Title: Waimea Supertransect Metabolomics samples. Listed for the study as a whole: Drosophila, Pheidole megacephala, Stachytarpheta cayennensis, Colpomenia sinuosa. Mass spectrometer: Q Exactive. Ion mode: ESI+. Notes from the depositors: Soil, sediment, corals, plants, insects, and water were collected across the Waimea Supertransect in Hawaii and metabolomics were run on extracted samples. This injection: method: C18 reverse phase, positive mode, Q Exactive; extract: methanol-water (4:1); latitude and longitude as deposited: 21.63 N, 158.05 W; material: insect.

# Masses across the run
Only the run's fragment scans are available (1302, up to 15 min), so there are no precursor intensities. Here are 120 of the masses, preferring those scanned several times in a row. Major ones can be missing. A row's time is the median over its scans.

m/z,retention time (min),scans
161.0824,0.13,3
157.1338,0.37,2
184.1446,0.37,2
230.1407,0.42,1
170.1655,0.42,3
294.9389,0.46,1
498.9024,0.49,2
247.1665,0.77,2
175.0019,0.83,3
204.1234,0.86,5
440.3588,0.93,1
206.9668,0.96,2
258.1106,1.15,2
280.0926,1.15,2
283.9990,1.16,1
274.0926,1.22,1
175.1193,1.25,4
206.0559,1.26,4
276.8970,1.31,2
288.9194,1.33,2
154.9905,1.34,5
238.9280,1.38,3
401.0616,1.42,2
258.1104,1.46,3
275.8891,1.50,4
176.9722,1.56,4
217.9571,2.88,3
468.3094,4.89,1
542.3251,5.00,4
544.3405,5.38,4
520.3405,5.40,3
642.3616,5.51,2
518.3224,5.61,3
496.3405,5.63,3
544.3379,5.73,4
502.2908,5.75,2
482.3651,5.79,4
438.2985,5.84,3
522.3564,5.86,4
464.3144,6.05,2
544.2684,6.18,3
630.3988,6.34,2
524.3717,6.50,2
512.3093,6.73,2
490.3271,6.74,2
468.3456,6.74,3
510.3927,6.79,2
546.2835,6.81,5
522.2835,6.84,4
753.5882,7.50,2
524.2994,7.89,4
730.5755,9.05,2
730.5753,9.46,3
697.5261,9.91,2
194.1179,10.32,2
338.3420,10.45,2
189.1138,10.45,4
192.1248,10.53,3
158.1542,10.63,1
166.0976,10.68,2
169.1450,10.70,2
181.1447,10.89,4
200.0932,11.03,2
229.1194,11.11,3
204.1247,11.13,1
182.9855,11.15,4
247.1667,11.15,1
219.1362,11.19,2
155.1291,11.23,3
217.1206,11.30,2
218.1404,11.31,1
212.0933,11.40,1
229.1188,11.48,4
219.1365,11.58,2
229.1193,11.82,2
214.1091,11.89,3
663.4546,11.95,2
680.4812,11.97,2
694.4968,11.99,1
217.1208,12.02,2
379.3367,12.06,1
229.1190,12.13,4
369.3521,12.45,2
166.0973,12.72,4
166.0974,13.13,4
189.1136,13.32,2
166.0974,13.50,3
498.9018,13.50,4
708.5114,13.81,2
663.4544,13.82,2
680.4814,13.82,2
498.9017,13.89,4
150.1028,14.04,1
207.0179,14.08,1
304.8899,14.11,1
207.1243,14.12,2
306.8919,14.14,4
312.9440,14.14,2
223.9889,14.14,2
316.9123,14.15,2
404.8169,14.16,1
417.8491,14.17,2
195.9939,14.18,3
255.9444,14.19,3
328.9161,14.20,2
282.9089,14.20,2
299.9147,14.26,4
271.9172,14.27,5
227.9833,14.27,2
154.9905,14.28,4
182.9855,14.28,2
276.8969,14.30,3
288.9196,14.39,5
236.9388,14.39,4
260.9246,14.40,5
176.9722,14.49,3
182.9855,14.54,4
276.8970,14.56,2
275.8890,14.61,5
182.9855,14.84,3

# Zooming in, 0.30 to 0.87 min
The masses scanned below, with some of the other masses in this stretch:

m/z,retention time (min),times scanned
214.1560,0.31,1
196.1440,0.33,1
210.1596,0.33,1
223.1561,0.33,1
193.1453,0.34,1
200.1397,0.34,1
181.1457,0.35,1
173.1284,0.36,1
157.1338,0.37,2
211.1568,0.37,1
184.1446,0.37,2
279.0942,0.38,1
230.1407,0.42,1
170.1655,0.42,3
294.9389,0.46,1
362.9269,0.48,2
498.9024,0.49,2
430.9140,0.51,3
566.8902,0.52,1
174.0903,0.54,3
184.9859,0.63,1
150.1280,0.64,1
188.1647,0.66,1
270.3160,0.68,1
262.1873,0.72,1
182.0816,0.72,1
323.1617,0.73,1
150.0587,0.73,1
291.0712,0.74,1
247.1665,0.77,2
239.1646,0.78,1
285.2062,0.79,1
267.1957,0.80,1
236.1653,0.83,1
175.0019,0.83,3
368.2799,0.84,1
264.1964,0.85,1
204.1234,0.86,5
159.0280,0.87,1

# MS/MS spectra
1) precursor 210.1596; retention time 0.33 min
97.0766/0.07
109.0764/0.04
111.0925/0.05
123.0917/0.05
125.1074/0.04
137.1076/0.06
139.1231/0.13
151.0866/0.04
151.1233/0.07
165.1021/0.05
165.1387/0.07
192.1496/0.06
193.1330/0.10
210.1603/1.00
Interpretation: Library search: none. Formula: undetermined. Neutral losses: NH3 to 193.1330, H2O to 192.1496, CH3NO to 165.1387, C2H7N to 165.1021. By mass alone: 137.1076 C8H13N2+, 111.0925 C6H11N2+, 109.0764 C6H9N2+, 97.0766 C5H9N2+.

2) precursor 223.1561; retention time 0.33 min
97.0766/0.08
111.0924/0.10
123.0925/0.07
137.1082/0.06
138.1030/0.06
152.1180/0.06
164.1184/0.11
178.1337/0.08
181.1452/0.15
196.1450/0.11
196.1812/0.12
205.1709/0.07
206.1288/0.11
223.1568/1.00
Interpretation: Tentative composition C11H19N4O+. (p = 0.69).
Peak assignments:
97.0766 C5H9N2+
111.0924 C6H11N2+
123.0925 C7H11N2+
137.1082 C8H13N2+ loss of C3H6N2O
138.1030 C7H12N3+ loss of C4H7NO
164.1184 C9H14N3+ loss of C2H5NO
181.1452 C9H17N4+ loss of C2H2O
196.1450 C10H18N3O+ loss of HCN
223.1568 precursor

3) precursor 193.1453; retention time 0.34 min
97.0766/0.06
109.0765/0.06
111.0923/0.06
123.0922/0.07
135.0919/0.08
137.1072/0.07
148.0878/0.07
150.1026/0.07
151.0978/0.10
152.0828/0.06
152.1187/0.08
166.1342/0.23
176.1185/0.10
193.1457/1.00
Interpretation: Tentative composition C10H17N4+. This spectrum alone may not be enough to confirm it. (p = 0.84).
Peak assignments:
97.0766 C5H9N2+ loss of C5H8N2
109.0765 C6H9N2+ loss of C4H8N2
111.0923 C6H11N2+ loss of C4H6N2
123.0922 C7H11N2+ loss of C3H6N2
135.0919 C8H11N2+ loss of C2H6N2
137.1072 C8H13N2+ loss of C2H4N2
148.0878 C8H10N3+ loss of C2H7N
150.1026 C8H12N3+ loss of C2H5N
151.0978 C7H11N4+ loss of C3H6
152.1187 C8H14N3+ loss of C2H3N
166.1342 C9H16N3+ loss of HCN
176.1185 C10H14N3+ loss of NH3
193.1457 precursor

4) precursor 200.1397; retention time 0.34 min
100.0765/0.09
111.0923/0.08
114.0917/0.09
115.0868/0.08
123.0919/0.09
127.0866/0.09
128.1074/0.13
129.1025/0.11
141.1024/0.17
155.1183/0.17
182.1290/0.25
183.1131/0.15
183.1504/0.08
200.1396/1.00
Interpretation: Tentative composition C9H18N3O2+. (p = 0.89).
Peak assignments:
100.0765 C5H10NO+
111.0923 C6H11N2+ loss of C3H7NO2
114.0917 C6H12NO+ loss of C3H6N2O
115.0868 C5H11N2O+ loss of C4H7NO
123.0919 C7H11N2+ loss of C2H7NO2
127.0866 C6H11N2O+ loss of C3H7NO
128.1074 C7H14NO+ loss of C2H4N2O
129.1025 C6H13N2O+ loss of C3H5NO
141.1024 C7H13N2O+ loss of C2H5NO
155.1183 C8H15N2O+ loss of CH3NO
182.1290 C9H16N3O+ loss of H2O
183.1131 C9H15N2O2+ loss of NH3
200.1396 precursor

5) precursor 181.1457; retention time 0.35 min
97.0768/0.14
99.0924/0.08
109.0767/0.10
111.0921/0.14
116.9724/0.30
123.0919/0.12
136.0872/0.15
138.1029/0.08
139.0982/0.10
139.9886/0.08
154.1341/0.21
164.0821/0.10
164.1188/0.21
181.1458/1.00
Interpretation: Tentative composition C9H17N4+. (p = 0.88).
Peak assignments:
97.0768 C5H9N2+ loss of C4H8N2
99.0924 C5H11N2+ loss of C4H6N2
109.0767 C6H9N2+ loss of C3H8N2
111.0921 C6H11N2+ loss of C3H6N2
123.0919 C7H11N2+ loss of C2H6N2
136.0872 C7H10N3+ loss of C2H7N
138.1029 C7H12N3+ loss of C2H5N
139.0982 C6H11N4+ loss of C3H6
154.1341 C8H16N3+ loss of HCN
164.1188 C9H14N3+ loss of NH3
181.1458 precursor

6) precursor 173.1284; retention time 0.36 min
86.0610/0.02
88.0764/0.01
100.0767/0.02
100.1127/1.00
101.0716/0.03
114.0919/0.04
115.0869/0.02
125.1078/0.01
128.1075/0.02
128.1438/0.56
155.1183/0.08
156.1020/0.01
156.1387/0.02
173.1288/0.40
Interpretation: Likely formula C8H16N2O2 ([M+H]+, ion C8H17N2O2+). (p = 0.86).
Peak assignments:
100.1127 C6H14N+ loss of C2H3NO2
155.1183 C8H15N2O+ loss of H2O
173.1288 precursor

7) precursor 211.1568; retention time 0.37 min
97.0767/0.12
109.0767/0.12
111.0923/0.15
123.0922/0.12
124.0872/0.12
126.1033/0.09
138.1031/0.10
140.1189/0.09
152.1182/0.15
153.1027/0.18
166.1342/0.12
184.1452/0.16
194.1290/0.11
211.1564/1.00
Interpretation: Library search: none. Formula: undetermined. By mass alone: 153.1027 C8H13N2O+, 140.1189 C7H14N3+, 138.1031 C7H12N3+, 126.1033 C6H12N3+, 124.0872 C6H10N3+, 123.0922 C7H11N2+, 111.0923 C6H11N2+, 109.0767 C6H9N2+, 97.0767 C5H9N2+.

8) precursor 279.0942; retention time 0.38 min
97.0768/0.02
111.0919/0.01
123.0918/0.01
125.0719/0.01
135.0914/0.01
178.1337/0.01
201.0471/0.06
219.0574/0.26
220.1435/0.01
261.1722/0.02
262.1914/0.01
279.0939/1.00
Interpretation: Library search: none. Formula: undetermined. Neutral losses: C6H6 to 201.0471. By mass alone: 97.0768 C5H9N2+.

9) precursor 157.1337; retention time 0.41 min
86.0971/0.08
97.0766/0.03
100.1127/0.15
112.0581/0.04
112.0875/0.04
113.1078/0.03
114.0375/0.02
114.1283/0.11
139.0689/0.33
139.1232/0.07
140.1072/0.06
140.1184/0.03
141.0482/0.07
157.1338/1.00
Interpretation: Likely formula C8H16N2O ([M+H]+, ion C8H17N2O+). (p = 0.71).
Peak assignments:
86.0971 C5H12N+ loss of C3H5NO
97.0766 C5H9N2+ loss of C3H8O
100.1127 C6H14N+ loss of C2H3NO
113.1078 C6H13N2+ loss of C2H4O
114.1283 C7H16N+ loss of HNCO
139.1232 C8H15N2+ loss of H2O
140.1072 C8H14NO+ loss of NH3
157.1338 precursor

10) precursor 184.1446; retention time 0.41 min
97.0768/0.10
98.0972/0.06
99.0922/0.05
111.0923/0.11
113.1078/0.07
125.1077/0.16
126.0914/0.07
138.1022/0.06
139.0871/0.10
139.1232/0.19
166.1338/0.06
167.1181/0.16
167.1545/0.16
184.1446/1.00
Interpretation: Likely formula C9H17N3O ([M+H]+, ion C9H18N3O+). (p = 0.77).
Peak assignments:
97.0768 C5H9N2+ loss of C4H9NO
98.0972 C6H12N+ loss of C3H6N2O
99.0922 C5H11N2+ loss of C4H7NO
111.0923 C6H11N2+ loss of C3H7NO
113.1078 C6H13N2+ loss of C3H5NO
125.1077 C7H13N2+ loss of C2H5NO
126.0914 C7H12NO+ loss of C2H6N2
139.0871 C7H11N2O+ loss of C2H7N
139.1232 C8H15N2+ loss of CH3NO
166.1338 C9H16N3+ loss of H2O
167.1181 C9H15N2O+ loss of NH3
184.1446 precursor

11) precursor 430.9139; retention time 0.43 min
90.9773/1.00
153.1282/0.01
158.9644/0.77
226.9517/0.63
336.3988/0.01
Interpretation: Reads as salt cluster ion. (p = 0.84)

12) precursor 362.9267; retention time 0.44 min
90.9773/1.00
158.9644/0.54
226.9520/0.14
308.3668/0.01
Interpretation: Reads as salt cluster ion. (p = 0.94)

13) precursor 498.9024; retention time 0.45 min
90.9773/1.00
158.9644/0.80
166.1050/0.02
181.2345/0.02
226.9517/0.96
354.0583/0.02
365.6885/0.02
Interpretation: Reads as salt cluster ion. (p = 0.96)

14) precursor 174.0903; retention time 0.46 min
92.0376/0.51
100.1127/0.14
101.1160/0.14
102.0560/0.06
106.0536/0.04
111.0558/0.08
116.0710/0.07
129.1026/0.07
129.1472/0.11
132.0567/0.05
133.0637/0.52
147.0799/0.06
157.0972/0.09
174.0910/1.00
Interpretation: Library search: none. Formula: undetermined. Neutral losses: HCN to 147.0799. By mass alone: 132.0567 C7H6N3+.

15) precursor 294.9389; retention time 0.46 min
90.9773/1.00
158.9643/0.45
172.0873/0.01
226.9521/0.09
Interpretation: Reads as salt cluster ion. (p = 0.80)

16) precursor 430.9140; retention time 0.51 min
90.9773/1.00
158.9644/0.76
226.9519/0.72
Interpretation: Reads as salt cluster ion. (p = 0.84)

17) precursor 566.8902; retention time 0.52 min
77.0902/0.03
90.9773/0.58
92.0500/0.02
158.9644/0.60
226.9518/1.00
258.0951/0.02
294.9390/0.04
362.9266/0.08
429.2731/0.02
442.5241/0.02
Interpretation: Reads as salt cluster ion. (p = 0.80)

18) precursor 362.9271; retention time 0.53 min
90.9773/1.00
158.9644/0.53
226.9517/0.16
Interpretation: Reads as salt cluster ion. (p = 0.94)

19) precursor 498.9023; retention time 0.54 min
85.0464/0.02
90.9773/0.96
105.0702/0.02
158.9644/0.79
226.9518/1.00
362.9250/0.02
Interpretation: Reads as salt cluster ion. (p = 0.96)

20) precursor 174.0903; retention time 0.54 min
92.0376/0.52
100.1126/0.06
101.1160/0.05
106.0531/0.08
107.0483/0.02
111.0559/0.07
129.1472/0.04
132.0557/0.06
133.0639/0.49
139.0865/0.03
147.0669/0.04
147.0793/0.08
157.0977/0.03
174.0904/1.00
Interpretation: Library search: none. Formula: undetermined. Neutral losses: HCN to 147.0793. By mass alone: 147.0669 C7H7N4+.

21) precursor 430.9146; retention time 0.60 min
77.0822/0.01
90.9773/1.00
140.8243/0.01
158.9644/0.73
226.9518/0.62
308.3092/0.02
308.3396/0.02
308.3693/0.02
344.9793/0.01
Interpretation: Reads as salt cluster ion. (p = 0.84)

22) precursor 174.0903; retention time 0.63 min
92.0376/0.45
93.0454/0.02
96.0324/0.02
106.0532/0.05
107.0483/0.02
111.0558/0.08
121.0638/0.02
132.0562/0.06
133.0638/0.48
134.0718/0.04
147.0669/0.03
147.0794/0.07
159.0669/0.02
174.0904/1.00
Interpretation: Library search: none. Formula: undetermined. Neutral losses: HCN to 147.0794. By mass alone: 147.0669 C7H7N4+, 134.0718 C7H8N3+, 132.0562 C7H6N3+.

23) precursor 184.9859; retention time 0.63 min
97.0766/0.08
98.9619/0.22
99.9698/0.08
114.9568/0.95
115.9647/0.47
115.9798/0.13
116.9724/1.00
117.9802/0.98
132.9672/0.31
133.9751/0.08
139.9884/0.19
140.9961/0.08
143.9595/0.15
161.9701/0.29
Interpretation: Reads as inorganic or metal-containing ion. (p = 0.80)

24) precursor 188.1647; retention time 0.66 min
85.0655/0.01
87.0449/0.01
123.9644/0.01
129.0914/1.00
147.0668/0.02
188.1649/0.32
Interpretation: Likely formula C10H22NO2 ([M]+, ion C10H22NO2+). (p = 0.89).
Candidates for C10H22NO2 [M]+, with the chance of each:
0.36 trimethyl-[2-(3-methylbutanoyloxy)ethyl]azanium, CC(C)CC(=O)OCC[N+](C)(C)C
0.05 trimethyl(2-pentanoyloxyethyl)azanium, CCCCC(=O)OCC[N+](C)(C)C
0.59 other
Peak assignments:
129.0914 C7H13O2+ loss of C3H9N
188.1649 precursor

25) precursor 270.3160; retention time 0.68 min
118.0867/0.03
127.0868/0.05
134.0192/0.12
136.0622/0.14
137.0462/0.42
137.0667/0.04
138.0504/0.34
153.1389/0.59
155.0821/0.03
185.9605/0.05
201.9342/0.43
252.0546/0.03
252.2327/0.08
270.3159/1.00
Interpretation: Tentative composition C18H40N+. Much of the strong signal is not assigned to this ion.

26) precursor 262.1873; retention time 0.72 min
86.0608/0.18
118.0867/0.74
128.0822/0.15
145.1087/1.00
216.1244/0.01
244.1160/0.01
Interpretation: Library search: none. Formula: undetermined. By mass alone: 128.0822 C5H10N3O+.

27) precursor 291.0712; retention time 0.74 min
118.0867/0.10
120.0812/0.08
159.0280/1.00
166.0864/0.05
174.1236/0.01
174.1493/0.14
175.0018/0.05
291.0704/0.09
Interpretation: Tentative composition C10H12N4NaO5+. A better scan would help confirm this. (p = 0.54).
Candidates for C10H12N4O5 [M+Na]+, with the chance of each:
0.25 Inosine, O=c1nc[nH]c2c1ncn2C1OC(CO)C(O)C1O
0.75 other
Peak assignments:
120.0812 C8H10N+
159.0280 C5H4N4NaO+
166.0864 C9H12NO2+
175.0018 C7H4NaO4+
291.0704 precursor

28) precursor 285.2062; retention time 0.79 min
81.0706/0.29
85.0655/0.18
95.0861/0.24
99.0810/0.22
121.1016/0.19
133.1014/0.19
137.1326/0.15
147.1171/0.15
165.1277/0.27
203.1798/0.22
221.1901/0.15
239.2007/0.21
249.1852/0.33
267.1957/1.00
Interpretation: Composition C16H29O4+; not identified further. (p = 0.99).
Peak assignments:
81.0706 C6H9+
85.0655 C5H9O+
95.0861 C7H11+
99.0810 C6H11O+
121.1016 C9H13+
133.1014 C10H13+
137.1326 C10H17+
147.1171 C11H15+
165.1277 C11H17O+
203.1798 C15H23+

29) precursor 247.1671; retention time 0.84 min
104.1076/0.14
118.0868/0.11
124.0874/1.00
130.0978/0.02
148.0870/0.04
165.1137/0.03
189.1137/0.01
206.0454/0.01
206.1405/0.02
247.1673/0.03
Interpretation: Tentative composition C12H19N6+. (p = 0.74).
Peak assignments:
124.0874 C6H10N3+
148.0870 C8H10N3+ loss of C4H9N3
247.1673 precursor

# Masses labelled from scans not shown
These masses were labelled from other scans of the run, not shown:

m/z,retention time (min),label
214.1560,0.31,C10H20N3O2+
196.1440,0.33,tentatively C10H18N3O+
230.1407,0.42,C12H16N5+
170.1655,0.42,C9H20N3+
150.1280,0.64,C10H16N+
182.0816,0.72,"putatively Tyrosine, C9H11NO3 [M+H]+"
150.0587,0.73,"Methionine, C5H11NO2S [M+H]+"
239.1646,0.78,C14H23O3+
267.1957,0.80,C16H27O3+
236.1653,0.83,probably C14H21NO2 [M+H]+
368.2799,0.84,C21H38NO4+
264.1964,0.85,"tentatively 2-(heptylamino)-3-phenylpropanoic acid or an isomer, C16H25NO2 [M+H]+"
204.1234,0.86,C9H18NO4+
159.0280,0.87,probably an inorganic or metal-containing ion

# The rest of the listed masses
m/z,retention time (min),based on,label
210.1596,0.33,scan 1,unknown
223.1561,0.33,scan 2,tentatively C11H19N4O+
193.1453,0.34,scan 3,tentatively C10H17N4+
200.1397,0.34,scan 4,tentatively C9H18N3O2+
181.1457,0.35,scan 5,tentatively C9H17N4+
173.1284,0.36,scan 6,probably C8H16N2O2 [M+H]+
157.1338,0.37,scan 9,probably C8H16N2O [M+H]+
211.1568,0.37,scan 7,unknown
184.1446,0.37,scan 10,probably C9H17N3O [M+H]+
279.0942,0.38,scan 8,unknown
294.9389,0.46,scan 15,probably a salt cluster ion
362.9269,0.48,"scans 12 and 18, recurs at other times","probably a salt cluster ion (perhaps background, or a peak's tail)"
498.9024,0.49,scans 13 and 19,probably a salt cluster ion
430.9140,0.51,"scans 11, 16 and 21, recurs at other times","probably a salt cluster ion (perhaps background, or a peak's tail)"
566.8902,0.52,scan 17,probably a salt cluster ion
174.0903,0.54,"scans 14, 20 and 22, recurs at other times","unknown (perhaps background, or a peak's tail)"
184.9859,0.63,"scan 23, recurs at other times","probably an inorganic or metal-containing ion (perhaps background, or a peak's tail)"
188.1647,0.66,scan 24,probably C10H22NO2 [M]+
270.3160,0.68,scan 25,tentatively C18H40N+ (the spectrum may be mixed)
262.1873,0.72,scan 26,unknown
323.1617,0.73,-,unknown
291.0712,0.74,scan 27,tentatively C10H12N4NaO5+
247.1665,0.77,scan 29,tentatively C12H19N6+
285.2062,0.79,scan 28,C16H29O4+
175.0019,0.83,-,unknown